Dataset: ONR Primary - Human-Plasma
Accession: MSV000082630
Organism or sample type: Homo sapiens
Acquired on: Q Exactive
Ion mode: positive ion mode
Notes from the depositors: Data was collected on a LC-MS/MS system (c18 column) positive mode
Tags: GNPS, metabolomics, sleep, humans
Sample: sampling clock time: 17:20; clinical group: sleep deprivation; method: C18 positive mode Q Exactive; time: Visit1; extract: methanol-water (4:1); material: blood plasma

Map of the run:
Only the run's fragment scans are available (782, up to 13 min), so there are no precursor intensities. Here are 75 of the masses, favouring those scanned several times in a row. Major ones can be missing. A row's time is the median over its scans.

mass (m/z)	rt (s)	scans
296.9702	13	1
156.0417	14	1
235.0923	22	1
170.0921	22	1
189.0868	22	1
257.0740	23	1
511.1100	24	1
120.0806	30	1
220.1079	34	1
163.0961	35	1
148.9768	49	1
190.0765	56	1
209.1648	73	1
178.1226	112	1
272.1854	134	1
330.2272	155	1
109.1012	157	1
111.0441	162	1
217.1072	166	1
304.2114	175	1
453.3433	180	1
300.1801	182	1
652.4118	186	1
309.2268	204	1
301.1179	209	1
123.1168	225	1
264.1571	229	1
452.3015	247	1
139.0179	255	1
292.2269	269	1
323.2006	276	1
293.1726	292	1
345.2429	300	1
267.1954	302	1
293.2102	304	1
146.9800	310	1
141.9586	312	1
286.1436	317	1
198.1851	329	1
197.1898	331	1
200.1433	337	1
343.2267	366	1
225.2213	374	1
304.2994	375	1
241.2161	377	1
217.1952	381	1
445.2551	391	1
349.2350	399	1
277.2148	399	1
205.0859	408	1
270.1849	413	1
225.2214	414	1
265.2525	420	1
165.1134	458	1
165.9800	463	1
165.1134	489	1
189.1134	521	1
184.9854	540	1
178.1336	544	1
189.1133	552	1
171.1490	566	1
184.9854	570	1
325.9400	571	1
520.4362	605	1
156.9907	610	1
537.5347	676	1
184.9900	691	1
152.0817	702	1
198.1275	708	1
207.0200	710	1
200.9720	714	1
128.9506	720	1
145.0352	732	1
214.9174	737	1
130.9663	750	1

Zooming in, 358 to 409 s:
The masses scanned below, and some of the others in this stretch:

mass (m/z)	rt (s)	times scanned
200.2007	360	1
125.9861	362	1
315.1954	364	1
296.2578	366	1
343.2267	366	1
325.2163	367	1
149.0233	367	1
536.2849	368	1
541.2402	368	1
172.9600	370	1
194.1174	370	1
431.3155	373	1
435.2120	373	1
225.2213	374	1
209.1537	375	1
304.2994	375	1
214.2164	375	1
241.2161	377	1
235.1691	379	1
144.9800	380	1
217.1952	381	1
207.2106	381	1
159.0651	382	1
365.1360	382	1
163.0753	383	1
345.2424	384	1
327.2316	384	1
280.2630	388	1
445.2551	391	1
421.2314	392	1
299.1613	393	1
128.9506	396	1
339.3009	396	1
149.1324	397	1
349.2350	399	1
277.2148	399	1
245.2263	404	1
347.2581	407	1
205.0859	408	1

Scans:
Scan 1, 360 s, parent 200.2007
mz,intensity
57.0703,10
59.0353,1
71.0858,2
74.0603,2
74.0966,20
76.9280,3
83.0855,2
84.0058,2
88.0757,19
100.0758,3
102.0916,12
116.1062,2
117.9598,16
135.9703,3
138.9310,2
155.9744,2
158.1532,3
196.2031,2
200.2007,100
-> Assigned ions: 102.0916 C5H12NO+, 88.0757 C4H10NO+, 74.0966 C4H12N+. Ion C12H26NO+, likely [M+H]+ of C12H25NO; structure open. Confidence 0.98. Class: Fatty Acyls.
Candidates for C12H25NO [M+H]+, with the chance of each: 0.09 N,N-diethyloctanamide, CCCCCCCC(=O)N(CC)CC | 0.07 Dodecanamide, CCCCCCCCCCCC(N)=O | 0.84 other

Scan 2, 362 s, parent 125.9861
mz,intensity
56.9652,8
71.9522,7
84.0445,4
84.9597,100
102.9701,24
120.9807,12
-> Likely calcium adduct ion: CaC3H4NO2+. Confidence 0.65.

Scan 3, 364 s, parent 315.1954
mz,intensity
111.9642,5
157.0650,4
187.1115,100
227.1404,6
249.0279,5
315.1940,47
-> Peaks explained: 187.1115 C13H15O+, 157.0650 C11H9O+. [M+H]+ of C20H26O3; probably CC(C)c1ccc2c(c1)C(=O)CC1C(C)(C(=O)O)CCCC21C or a near isomer. Confidence 0.74. Class: Prenol lipids.
Candidates for C20H26O3 [M+H]+, with the chance of each: 0.40 CC(C)c1ccc2c(c1)C(=O)CC1C(C)(C(=O)O)CCCC21C | 0.60 other

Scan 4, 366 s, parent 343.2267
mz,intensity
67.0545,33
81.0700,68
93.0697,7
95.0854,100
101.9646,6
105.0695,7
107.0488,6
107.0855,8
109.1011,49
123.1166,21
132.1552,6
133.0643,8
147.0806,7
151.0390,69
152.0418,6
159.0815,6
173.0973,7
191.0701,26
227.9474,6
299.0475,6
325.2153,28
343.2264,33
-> Fragment formulas: 151.0390 C8H7O3+, 95.0854 C7H11+, 81.0700 C6H9+. Ion formula C22H31O3+; adduct and structure open. Confidence 1.00.

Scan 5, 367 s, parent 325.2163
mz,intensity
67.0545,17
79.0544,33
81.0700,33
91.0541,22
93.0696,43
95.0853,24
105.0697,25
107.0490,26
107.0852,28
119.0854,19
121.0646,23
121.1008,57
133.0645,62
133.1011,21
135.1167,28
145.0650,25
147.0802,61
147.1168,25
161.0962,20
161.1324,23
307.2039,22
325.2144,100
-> Assigned product ions: 147.0802 C10H11O+, 133.0645 C9H9O+, 121.1008 C9H13+. Ion formula C22H29O2+; adduct and structure open. Confidence 1.00.

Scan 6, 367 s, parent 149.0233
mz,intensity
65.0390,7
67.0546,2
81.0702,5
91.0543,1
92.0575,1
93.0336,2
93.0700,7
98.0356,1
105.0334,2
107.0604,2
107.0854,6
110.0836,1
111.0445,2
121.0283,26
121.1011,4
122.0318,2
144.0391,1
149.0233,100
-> Ion formula C8H5O3+; adduct and structure open. Confidence 1.00.

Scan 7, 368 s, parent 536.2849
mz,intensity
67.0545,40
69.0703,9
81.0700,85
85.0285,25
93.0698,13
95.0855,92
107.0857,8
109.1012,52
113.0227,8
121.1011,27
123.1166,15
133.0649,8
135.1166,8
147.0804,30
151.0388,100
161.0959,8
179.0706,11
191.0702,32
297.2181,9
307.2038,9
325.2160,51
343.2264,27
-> Assigned ions: 151.0388 C8H7O3+, 95.0855 C7H11+. Ion C28H42NO9+, likely [M+NH4]+ of C28H38O9; structure open. Confidence 0.83.

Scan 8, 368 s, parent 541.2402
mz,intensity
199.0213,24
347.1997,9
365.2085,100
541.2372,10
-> Elutes with scan 7, and the two masses fit one molecule, C28H38O9, as [M+NH4]+ there and [M+Na]+ here. The ion is then C28H38NaO9+.

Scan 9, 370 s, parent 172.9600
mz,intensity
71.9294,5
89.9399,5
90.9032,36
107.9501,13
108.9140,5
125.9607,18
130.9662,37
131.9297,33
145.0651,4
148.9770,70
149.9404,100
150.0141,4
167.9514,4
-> Reads as inorganic or metal-containing ion. Confidence 0.80.

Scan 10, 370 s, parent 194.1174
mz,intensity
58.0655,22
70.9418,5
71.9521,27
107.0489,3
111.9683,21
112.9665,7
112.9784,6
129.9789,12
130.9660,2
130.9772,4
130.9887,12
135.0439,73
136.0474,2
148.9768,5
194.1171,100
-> Mass differences fit C3H9N to 135.0439. Ion C11H16NO2+, likely [M]+ of C11H16NO2; structure open. Confidence 0.81.
Candidates for C11H16NO2 [M]+, with the chance of each: 0.48 (4-carboxyphenyl)methyl-trimethylazanium, C[N+](C)(C)Cc1ccc(C(=O)O)cc1 | 0.03 (3-carboxyphenyl)methyl-trimethylazanium, C[N+](C)(C)Cc1cccc(C(=O)O)c1 | 0.49 other

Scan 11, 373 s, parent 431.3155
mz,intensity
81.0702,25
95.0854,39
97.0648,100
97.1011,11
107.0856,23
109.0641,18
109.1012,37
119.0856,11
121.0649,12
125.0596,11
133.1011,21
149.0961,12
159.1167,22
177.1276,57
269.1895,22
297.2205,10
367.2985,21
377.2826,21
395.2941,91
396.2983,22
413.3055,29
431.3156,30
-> Assigned product ions: 413.3055 C27H41O3+, 395.2941 C27H39O2+, 177.1276 C12H17O+, 109.1012 C8H13+, 97.0648 C6H9O+, 95.0854 C7H11+. C27H42O4, [M+H]+: CC(CCCC(C)C1CCC2C3C(O)CC4=CC(=O)CCC4(C)C3CCC12C)C(=O)O or an isomer (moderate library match). Alternative with the same formula: CC(CCCC(C)C1CCC2C3C(O)C=C4CC(=O)CCC4(C)C3CCC12C)C(=O)O.

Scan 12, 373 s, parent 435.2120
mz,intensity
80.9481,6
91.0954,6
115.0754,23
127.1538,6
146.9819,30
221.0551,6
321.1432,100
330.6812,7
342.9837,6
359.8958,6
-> Ion C18H37NaO8P+, likely [M+Na]+ of C18H37O8P; structure open. Confidence 0.96. Class: Organic phosphoric acids and derivatives.
Candidates for C18H37O8P [M+Na]+, with the chance of each: 0.11 bis(2-butoxyethyl) 2-(4-oxobutoxy)ethyl phosphate, CCCCOCCOP(=O)(OCCOCCCC)OCCOCCCC=O | 0.08 CCCCOCCOP(=O)(OCCOCCCC)OCCOC(=O)CCC (in silico) | 0.03 CCCCOCCOP(=O)(OCCOCCCC)OCCOC(=O)C(C)C (in silico) | 0.78 other

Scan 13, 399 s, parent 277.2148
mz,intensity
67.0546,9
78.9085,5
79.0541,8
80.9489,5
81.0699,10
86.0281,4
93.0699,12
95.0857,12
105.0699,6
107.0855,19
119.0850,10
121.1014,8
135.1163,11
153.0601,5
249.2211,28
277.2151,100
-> Assigned product ions: 249.2211 C17H29O+, 107.0855 C8H11+, 93.0699 C7H9+. Ion formula C18H29O2+; adduct and structure open. Confidence 1.00.

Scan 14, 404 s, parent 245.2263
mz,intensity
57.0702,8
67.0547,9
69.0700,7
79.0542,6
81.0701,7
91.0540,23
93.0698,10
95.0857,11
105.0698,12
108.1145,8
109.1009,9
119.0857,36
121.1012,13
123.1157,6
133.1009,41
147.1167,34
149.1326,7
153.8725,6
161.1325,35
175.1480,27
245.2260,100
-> Ion formula C18H29+; adduct and structure open. Confidence 1.00.

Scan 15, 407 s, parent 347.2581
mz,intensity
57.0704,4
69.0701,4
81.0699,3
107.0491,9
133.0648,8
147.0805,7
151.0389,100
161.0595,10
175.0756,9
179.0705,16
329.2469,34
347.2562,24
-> Assigned ions: 329.2469 C22H33O2+, 179.0705 C10H11O3+, 175.0756 C11H11O2+, 161.0595 C10H9O2+, 151.0389 C8H7O3+, 107.0491 C7H7O+. Ion C22H35O3+, likely [M+H]+ of C22H34O3; structure open. Confidence 0.70. Class: Benzene and substituted derivatives.

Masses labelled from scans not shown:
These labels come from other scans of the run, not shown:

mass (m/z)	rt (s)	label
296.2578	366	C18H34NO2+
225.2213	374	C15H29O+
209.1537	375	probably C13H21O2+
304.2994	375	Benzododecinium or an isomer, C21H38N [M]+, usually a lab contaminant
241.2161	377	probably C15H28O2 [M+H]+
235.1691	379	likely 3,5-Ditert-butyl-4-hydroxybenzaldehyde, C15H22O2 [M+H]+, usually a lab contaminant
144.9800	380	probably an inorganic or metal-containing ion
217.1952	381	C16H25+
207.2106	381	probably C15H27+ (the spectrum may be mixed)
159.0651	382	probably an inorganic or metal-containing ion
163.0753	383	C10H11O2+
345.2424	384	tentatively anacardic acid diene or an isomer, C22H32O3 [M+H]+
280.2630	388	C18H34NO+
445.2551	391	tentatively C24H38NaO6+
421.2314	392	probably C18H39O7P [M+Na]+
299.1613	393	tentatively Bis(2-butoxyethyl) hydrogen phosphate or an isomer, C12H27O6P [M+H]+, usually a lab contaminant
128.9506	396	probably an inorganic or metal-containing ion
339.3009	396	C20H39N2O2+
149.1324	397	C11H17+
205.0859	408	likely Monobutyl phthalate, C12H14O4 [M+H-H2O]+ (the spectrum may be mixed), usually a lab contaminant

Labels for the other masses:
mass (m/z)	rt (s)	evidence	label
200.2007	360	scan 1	probably C12H25NO [M+H]+
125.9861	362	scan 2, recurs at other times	probably a calcium adduct ion (perhaps background, or a peak's tail)
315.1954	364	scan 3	likely CC(C)c1ccc2c(c1)C(=O)CC1C(C)(C(=O)O)CCCC21C or an isomer, C20H26O3 [M+H]+
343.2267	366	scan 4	C22H31O3+
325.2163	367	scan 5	C22H29O2+
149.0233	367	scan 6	C8H5O3+
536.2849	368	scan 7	probably C28H38O9 [M+NH4]+
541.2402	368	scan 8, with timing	probably [M+Na]+ of the molecule that gives 536.2849 (C28H38O9)
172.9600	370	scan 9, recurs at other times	probably an inorganic or metal-containing ion (perhaps background, or a peak's tail)
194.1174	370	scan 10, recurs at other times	probably C11H16NO2 [M]+ (perhaps background, or a peak's tail)
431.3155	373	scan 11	tentatively CC(CCCC(C)C1CCC2C3C(O)CC4=CC(=O)CCC4(C)C3CCC12C)C(=O)O or an isomer, C27H42O4 [M+H]+
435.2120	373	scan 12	probably C18H37O8P [M+Na]+
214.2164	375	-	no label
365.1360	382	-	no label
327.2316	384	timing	probably [M+H-H2O]+ of the molecule that gives 345.2424 (tentatively anacardic acid diene or an isomer)
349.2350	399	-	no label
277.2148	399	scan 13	C18H29O2+
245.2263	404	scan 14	C18H29+
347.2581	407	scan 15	probably C22H34O3 [M+H]+

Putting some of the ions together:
- At 368 s, 2 masses probably come from one molecule, C28H38O9: 536.2849 [M+NH4]+ and 541.2402 [M+Na]+.
- At 384 s, 2 masses probably come from one molecule, tentatively anacardic acid diene or an isomer (C22H32O3): 345.2424 [M+H]+ and 327.2316 [M+H-H2O]+.